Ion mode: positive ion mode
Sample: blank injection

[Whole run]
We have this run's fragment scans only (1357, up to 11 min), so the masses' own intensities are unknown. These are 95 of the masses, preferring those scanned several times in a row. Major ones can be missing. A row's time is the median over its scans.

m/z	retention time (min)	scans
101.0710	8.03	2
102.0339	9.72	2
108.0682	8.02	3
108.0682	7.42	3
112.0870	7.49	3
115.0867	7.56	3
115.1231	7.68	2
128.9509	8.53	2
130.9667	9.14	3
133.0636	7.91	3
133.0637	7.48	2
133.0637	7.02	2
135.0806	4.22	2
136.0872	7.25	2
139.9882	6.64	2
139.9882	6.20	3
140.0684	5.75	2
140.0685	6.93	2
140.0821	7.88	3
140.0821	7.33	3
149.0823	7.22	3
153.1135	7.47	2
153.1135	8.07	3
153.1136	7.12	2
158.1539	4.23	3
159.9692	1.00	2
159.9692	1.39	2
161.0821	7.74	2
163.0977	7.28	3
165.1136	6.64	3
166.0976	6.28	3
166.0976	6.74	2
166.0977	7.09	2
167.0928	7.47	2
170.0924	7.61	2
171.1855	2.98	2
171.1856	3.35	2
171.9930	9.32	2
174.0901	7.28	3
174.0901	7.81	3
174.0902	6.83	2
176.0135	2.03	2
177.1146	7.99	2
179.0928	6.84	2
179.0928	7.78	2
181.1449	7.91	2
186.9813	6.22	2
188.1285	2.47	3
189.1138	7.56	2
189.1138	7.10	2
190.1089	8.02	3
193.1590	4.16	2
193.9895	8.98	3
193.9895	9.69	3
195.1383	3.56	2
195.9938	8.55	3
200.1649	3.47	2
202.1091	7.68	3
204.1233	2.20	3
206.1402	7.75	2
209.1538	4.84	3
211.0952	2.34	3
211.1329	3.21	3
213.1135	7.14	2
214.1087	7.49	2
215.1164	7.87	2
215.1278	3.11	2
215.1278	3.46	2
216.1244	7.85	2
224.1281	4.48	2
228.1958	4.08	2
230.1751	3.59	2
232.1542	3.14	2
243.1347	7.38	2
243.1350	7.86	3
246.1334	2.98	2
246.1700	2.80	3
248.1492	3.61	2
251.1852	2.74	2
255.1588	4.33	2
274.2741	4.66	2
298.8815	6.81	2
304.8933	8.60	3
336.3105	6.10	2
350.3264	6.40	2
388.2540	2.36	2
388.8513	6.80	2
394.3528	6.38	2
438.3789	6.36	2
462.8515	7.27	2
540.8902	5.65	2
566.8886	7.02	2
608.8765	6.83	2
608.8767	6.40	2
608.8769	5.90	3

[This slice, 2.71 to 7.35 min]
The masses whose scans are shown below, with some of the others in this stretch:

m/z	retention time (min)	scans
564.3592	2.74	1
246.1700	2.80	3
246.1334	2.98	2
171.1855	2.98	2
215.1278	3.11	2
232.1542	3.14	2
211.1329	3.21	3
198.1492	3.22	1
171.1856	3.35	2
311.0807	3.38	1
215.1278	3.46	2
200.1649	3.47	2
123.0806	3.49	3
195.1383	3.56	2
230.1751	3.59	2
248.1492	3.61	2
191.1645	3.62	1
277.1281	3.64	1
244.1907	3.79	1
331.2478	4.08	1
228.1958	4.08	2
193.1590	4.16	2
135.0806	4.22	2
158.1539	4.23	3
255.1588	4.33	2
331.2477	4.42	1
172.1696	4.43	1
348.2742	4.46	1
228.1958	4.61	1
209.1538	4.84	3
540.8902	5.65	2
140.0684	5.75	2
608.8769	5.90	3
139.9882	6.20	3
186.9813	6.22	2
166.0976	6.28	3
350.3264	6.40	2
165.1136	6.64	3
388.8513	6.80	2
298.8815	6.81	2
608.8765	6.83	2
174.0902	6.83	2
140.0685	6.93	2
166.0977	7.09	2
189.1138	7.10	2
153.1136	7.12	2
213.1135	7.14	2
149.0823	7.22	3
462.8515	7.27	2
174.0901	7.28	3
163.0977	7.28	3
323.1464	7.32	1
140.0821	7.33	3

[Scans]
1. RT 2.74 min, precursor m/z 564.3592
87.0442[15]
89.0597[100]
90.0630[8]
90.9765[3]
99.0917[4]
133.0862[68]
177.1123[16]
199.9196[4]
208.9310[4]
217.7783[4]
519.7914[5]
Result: Best structure, with high confidence: dodecaethylene glycol, OCCOCCOCCOCCOCCOCCOCCOCCOCCOCCOCCOCCO (C24H50O13, [M+NH4]+). Estimated probability 0.95. Likely class: Organooxygen compounds.
Possible structures for C24H50O13 [M+NH4]+ (probability): dodecaethylene glycol, OCCOCCOCCOCCOCCOCCOCCOCCOCCOCCOCCOCCO: 95%; not listed: 5%
Peaks: 87.0442: C4H7O2+; 89.0597: C4H9O2+; 133.0862: C6H13O3+; 177.1123: C8H17O4+

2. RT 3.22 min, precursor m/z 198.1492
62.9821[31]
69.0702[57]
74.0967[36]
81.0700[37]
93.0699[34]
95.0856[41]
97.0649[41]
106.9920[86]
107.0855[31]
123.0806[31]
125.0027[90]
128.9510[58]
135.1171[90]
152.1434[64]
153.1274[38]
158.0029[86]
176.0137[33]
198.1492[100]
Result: The ion is C11H20NO2+. Another ion of the same compound would help confirm this. Estimated probability 0.97.
Peaks: 69.0702: C5H9+; 74.0967: C4H12N+; 81.0700: C6H9+; 93.0699: C7H9+; 95.0856: C7H11+; 97.0649: C6H9O+; 107.0855: C8H11+; 123.0806: C8H11O+; 135.1171: C10H15+; 152.1434: C10H18N+; 153.1274: C10H17O+; 198.1492: C11H20NO2+ precursor

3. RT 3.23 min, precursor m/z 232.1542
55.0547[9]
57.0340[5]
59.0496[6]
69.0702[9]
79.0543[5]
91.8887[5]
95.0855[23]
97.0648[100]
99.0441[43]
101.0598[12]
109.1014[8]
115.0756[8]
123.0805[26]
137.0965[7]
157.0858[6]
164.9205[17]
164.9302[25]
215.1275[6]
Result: Ion C11H22NO4+, likely [M+NH4]+ of C11H18O4; structure open. Estimated probability 0.92.
Peaks: 55.0547: C4H7+; 57.0340: C3H5O+; 59.0496: C3H7O+; 69.0702: C5H9+; 79.0543: C6H7+; 95.0855: C7H11+; 97.0648: C6H9O+; 99.0441: C5H7O2+; 101.0598: C5H9O2+; 109.1014: C8H13+; 115.0756: C6H11O2+; 123.0805: C8H11O+; 137.0965: C9H13O+; 157.0858: C8H13O3+; 215.1275: C11H19O4+

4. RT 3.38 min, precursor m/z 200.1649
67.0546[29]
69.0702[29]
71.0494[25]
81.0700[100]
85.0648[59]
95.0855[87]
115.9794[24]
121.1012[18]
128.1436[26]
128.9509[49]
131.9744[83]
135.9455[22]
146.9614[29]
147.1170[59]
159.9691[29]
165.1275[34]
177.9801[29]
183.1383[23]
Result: The ion is C11H22NO2+. Estimated probability 0.96.
Peaks: 67.0546: C5H7+; 69.0702: C5H9+; 71.0494: C4H7O+; 81.0700: C6H9+; 85.0648: C5H9O+; 95.0855: C7H11+; 121.1012: C9H13+; 147.1170: C11H15+; 165.1275: C11H17O+; 183.1383: C11H19O2+

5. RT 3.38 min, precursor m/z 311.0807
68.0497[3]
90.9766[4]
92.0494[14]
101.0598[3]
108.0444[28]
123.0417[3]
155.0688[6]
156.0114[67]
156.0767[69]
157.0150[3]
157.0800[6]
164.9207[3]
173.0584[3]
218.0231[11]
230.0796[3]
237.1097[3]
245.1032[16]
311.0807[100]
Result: Neutral formula C12H14N4O4S ([M+H]+); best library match Sulfadimethoxine, SMILES COc1cc(NS(=O)(=O)c2ccc(N)cc2)nc(OC)n1. Could also be Sulfadoxine (COc1ncnc(NS(=O)(=O)c2ccc(N)cc2)c1OC). (Benzenoids > Benzene and substituted derivatives).
Peaks: 92.0494: C6H6N+; 108.0444: C6H6NO+; 156.0114: C6H6NO2S+; 156.0767: C6H10N3O2+; 218.0231: C6H8N3O4S+; 245.1032: C12H13N4O2+; 311.0807: C12H15N4O4S+ precursor

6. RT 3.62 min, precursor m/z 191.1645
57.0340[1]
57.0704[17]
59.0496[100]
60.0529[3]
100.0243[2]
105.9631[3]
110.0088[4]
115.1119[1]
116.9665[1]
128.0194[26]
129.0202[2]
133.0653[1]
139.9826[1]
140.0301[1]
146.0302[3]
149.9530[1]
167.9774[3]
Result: Ion C10H23O3+, likely [M+H]+ of C10H22O3; structure open. Estimated probability 0.92. Likely class: Organooxygen compounds.
Possible structures for C10H22O3 [M+H]+ (probability): 1-(1-butoxypropan-2-yloxy)propan-2-ol, CCCCOCC(C)OCC(C)O: 27%; 2-(2-butoxypropoxy)propan-1-ol, CCCCOC(C)COC(C)CO: 5%; 3-(3-butoxypropoxy)propan-1-ol, CCCCOCCCOCCCO (in silico): 3%; 1-(2-butoxypropoxy)propan-2-ol, CCCCOC(C)COCC(C)O: 3%; not listed: 62%
Peaks: 57.0704: C4H9+; 59.0496: C3H7O+

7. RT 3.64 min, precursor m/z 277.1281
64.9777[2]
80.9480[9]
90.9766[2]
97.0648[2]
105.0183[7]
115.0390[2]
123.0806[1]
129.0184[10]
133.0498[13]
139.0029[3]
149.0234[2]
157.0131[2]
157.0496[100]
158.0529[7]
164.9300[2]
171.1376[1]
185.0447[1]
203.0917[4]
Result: Level 2: Triethyl citrate | C12H20O7 | [M+H]+ | CCOC(=O)CC(O)(CC(=O)OCC)C(=O)OCC.
Peaks: 105.0183: C3H5O4+; 115.0390: C5H7O3+; 129.0184: C5H5O4+; 133.0498: C5H9O4+; 157.0496: C7H9O4+; 203.0917: C9H15O5+

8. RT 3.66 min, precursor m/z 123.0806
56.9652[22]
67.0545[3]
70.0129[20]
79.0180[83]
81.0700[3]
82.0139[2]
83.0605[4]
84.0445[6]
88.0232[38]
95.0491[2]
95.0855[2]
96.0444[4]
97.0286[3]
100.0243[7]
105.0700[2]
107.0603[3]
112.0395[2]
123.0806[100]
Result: Ion C8H11O+, likely [M+H]+ of C8H10O; structure open. Estimated probability 0.99.
Peaks: 79.0180: C5H3O+; 81.0700: C6H9+; 123.0806: C8H11O+ precursor

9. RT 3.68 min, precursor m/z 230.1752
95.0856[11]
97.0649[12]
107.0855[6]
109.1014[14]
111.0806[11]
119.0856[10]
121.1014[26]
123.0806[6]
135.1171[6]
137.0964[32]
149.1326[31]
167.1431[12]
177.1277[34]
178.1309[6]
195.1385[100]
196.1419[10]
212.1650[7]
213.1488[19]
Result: Ion C12H24NO3+, likely [M+NH4]+ of C12H20O3; structure open. Estimated probability 0.93. Likely class: Lactones.
Peaks: 95.0856: C7H11+; 97.0649: C6H9O+; 107.0855: C8H11+; 109.1014: C8H13+; 111.0806: C7H11O+; 119.0856: C9H11+; 121.1014: C9H13+; 123.0806: C8H11O+; 135.1171: C10H15+; 137.0964: C9H13O+; 149.1326: C11H17+; 167.1431: C11H19O+; 177.1277: C12H17O+; 195.1385: C12H19O2+; 212.1650: C12H22NO2+; 213.1488: C12H21O3+

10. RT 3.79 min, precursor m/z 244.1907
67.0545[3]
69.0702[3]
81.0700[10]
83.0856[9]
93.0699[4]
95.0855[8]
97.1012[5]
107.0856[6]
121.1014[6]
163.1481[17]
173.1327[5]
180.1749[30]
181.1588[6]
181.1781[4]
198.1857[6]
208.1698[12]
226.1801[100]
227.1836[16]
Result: Ion C13H26NO3+, likely [M+H]+ of C13H25NO3; structure open. Estimated probability 0.98. Likely class: Fatty Acyls.
Possible structures for C13H25NO3 [M+H]+ (probability): 13-amino-13-oxotridecanoic acid, NC(=O)CCCCCCCCCCCC(=O)O (in silico): 21%; not listed: 79%
Peaks: 81.0700: C6H9+; 83.0856: C6H11+; 95.0855: C7H11+; 97.1012: C7H13+; 107.0856: C8H11+; 121.1014: C9H13+; 163.1481: C12H19+; 173.1327: C13H17+; 180.1749: C12H22N+; 181.1588: C12H21O+; 198.1857: C12H24NO+; 208.1698: C13H22NO+; 226.1801: C13H24NO2+

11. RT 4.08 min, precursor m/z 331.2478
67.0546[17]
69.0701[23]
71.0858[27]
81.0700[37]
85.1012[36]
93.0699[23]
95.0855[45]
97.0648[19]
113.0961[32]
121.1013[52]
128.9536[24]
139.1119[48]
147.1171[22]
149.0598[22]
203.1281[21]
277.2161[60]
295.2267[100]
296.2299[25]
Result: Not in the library, but it fragments like FA 18:1;O2 offset by +15.9949 = +O. So [M+H]+ of C18H34O5. Likely change: an extra oxygen (hydroxylated or oxidized form). Treat the relationship as a lead only.
Peaks: 67.0546: C5H7+; 69.0701: C5H9+; 71.0858: C5H11+; 81.0700: C6H9+; 85.1012: C6H13+; 93.0699: C7H9+; 95.0855: C7H11+; 97.0648: C6H9O+; 113.0961: C7H13O+; 121.1013: C9H13+; 139.1119: C9H15O+; 147.1171: C11H15+; 149.0598: C9H9O2+; 203.1281: C10H19O4+; 277.2161: C18H29O2+; 295.2267: C18H31O3+

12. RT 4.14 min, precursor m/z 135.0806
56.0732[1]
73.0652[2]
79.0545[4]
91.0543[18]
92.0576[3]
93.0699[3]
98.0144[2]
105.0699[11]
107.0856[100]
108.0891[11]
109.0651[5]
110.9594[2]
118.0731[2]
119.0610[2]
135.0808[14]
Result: The ion is C9H11O+. Estimated probability 1.00. Likely class: Benzene and substituted derivatives.
Peaks: 91.0543: C7H7+; 105.0699: C8H9+; 107.0856: C8H11+; 109.0651: C7H9O+; 135.0808: C9H11O+ precursor

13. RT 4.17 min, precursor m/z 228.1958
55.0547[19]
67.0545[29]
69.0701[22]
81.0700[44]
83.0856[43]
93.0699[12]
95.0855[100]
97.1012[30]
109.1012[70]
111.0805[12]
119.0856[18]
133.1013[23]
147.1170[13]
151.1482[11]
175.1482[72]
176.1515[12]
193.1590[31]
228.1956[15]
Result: The ion is C13H26NO2+. Estimated probability 1.00. Likely class: Fatty Acyls.
Peaks: 55.0547: C4H7+; 67.0545: C5H7+; 69.0701: C5H9+; 81.0700: C6H9+; 83.0856: C6H11+; 93.0699: C7H9+; 95.0855: C7H11+; 97.1012: C7H13+; 109.1012: C8H13+; 111.0805: C7H11O+; 119.0856: C9H11+; 133.1013: C10H13+; 147.1170: C11H15+; 151.1482: C11H19+; 175.1482: C13H19+; 193.1590: C13H21O+; 228.1956: C13H26NO2+ precursor

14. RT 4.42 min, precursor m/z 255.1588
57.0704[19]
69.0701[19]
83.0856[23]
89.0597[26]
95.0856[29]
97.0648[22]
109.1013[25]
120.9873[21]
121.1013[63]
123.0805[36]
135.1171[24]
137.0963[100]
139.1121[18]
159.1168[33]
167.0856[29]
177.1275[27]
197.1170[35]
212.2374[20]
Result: The ion is C14H23O4+. Estimated probability 0.97.
Peaks: 57.0704: C4H9+; 69.0701: C5H9+; 83.0856: C6H11+; 95.0856: C7H11+; 97.0648: C6H9O+; 109.1013: C8H13+; 121.1013: C9H13+; 123.0805: C8H11O+; 135.1171: C10H15+; 137.0963: C9H13O+; 139.1121: C9H15O+; 159.1168: C12H15+; 167.0856: C13H11+; 177.1275: C12H17O+; 197.1170: C11H17O3+

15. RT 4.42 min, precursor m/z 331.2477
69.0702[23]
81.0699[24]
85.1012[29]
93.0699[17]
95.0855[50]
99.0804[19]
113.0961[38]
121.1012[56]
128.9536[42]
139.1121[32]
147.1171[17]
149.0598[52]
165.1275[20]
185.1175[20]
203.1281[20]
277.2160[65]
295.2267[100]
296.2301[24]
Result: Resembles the [M+H]+ spectrum of FA 18:1;O2 (m/z 315.2530); the precursor differs by +O. So [M+H]+ of C18H34O5. Treat the relationship as a lead only.
Peaks: 69.0702: C5H9+; 81.0699: C6H9+; 85.1012: C6H13+; 93.0699: C7H9+; 95.0855: C7H11+; 99.0804: C6H11O+; 113.0961: C7H13O+; 121.1012: C9H13+; 139.1121: C9H15O+; 147.1171: C11H15+; 149.0598: C9H9O2+; 165.1275: C11H17O+; 203.1281: C10H19O4+; 277.2160: C18H29O2+; 295.2267: C18H31O3+

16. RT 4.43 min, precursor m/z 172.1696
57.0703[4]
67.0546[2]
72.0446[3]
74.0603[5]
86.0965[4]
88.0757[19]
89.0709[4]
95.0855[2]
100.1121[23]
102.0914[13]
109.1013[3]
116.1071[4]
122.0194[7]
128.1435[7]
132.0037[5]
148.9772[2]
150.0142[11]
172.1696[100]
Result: Ion C10H22NO+, likely [M+H]+ of C10H21NO; structure open. Estimated probability 0.95.
Possible structures for C10H21NO [M+H]+ (probability): N,N-Dimethyloctanamide, CCCCCCCC(=O)N(C)C: 8%; N-pentylpentanamide, CCCCCNC(=O)CCCC: 5%; Decanamide, CCCCCCCCCC(N)=O: 5%; not listed: 82%
Peaks: 57.0703: C4H9+; 67.0546: C5H7+; 72.0446: C3H6NO+; 74.0603: C3H8NO+; 86.0965: C5H12N+; 88.0757: C4H10NO+; 95.0855: C7H11+; 100.1121: C6H14N+; 102.0914: C5H12NO+; 109.1013: C8H13+; 116.1071: C6H14NO+; 128.1435: C8H18N+; 172.1696: C10H22NO+ precursor

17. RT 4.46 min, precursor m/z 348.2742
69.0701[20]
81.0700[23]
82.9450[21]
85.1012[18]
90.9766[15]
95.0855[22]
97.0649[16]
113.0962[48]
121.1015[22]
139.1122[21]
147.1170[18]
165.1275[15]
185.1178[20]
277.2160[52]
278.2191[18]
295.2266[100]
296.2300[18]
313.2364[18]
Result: Elutes with scan 15, and the two masses fit one molecule, C18H34O5, as [M+H]+ there and [M+NH4]+ here. Tentatively the lipid FA 18:1;O3 (C18H34O5, [M+NH4]+). Estimated probability 0.55.
Peaks: 69.0701: C5H9+; 81.0700: C6H9+; 85.1012: C6H13+; 95.0855: C7H11+; 97.0649: C6H9O+; 113.0962: C7H13O+; 121.1015: C9H13+; 139.1122: C9H15O+; 147.1170: C11H15+; 165.1275: C11H17O+; 185.1178: C10H17O3+; 277.2160: C18H29O2+; 295.2266: C18H31O3+

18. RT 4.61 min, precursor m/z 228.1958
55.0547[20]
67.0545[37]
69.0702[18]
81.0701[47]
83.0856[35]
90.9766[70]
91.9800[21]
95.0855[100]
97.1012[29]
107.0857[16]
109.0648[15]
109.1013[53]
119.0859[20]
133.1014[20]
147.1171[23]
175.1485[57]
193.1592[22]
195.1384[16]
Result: The ion is C13H26NO2+. Estimated probability 1.00.
Peaks: 55.0547: C4H7+; 67.0545: C5H7+; 69.0702: C5H9+; 81.0701: C6H9+; 83.0856: C6H11+; 95.0855: C7H11+; 97.1012: C7H13+; 107.0857: C8H11+; 109.0648: C7H9O+; 109.1013: C8H13+; 119.0859: C9H11+; 133.1014: C10H13+; 147.1171: C11H15+; 175.1485: C13H19+; 193.1592: C13H21O+

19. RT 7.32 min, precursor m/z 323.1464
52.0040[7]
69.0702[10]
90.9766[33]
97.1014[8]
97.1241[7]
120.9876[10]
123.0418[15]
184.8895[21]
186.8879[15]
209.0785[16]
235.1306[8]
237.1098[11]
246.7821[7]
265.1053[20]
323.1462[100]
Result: Ion C15H24NaO6+, likely [M+Na]+ of C15H24O6; structure open.

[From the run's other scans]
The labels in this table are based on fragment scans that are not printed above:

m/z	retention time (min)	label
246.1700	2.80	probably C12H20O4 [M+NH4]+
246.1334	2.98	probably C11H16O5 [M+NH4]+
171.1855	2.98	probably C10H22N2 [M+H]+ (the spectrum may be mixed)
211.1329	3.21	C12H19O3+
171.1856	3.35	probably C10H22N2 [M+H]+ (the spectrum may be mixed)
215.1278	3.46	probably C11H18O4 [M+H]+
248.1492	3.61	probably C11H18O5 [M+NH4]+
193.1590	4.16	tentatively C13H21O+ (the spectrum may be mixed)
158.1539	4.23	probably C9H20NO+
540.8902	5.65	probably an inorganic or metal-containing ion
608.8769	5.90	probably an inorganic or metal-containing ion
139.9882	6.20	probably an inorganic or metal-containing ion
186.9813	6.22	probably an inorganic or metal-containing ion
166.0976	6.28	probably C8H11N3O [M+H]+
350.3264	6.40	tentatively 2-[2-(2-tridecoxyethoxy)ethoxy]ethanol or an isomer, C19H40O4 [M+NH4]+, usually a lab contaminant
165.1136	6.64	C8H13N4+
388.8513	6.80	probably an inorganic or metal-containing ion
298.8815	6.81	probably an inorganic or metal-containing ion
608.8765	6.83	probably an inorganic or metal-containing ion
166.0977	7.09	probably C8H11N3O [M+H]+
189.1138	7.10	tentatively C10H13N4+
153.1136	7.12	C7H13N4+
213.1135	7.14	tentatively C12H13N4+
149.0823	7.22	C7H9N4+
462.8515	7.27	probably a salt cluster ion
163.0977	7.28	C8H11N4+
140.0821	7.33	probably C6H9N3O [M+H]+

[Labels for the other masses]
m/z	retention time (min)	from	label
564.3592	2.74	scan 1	dodecaethylene glycol, C24H50O13 [M+NH4]+, usually a lab contaminant
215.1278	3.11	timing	probably [M+H]+ of the molecule that gives 232.1542 (C11H18O4)
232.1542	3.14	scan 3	probably C11H18O4 [M+NH4]+
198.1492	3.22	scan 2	probably C11H20NO2+
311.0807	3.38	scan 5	putatively Sulfadimethoxine or an isomer, C12H14N4O4S [M+H]+, often an added standard
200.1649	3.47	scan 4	C11H22NO2+
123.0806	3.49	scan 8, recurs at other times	probably C8H10O [M+H]+ (perhaps background, or a peak's tail)
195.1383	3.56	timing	probably [M+H-H2O]+ of the molecule that gives 230.1751 (C12H20O3)
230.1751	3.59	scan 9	probably C12H20O3 [M+NH4]+
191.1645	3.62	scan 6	probably C10H22O3 [M+H]+
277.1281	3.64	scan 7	putatively Triethyl citrate, C12H20O7 [M+H]+, usually a lab contaminant
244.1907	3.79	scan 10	probably C13H25NO3 [M+H]+
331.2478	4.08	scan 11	probably C18H34O5 [M+H]+
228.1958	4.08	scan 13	C13H26NO2+
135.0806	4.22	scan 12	C9H11O+
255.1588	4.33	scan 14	C14H23O4+
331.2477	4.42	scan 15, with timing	probably [M+H]+ of the molecule that gives 348.2742 (tentatively FA 18:1;O3)
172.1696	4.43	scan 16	probably C10H21NO [M+H]+
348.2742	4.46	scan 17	tentatively FA 18:1;O3, C18H34O5 [M+NH4]+
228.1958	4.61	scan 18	C13H26NO2+
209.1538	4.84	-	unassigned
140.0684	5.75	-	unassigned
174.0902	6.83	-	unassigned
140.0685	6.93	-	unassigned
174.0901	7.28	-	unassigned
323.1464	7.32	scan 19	probably C15H24O6 [M+Na]+

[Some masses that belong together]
- At 3.14 min, 2 masses probably come from one molecule, C11H18O4: 232.1542 [M+NH4]+ and 215.1278 [M+H]+.
- At 3.59 min, 2 masses probably come from one molecule, C12H20O3: 230.1751 [M+NH4]+ and 195.1383 [M+H-H2O]+.
- At 4.46 min, 2 masses probably come from one molecule, tentatively FA 18:1;O3 (C18H34O5): 348.2742 [M+NH4]+ and 331.2477 [M+H]+.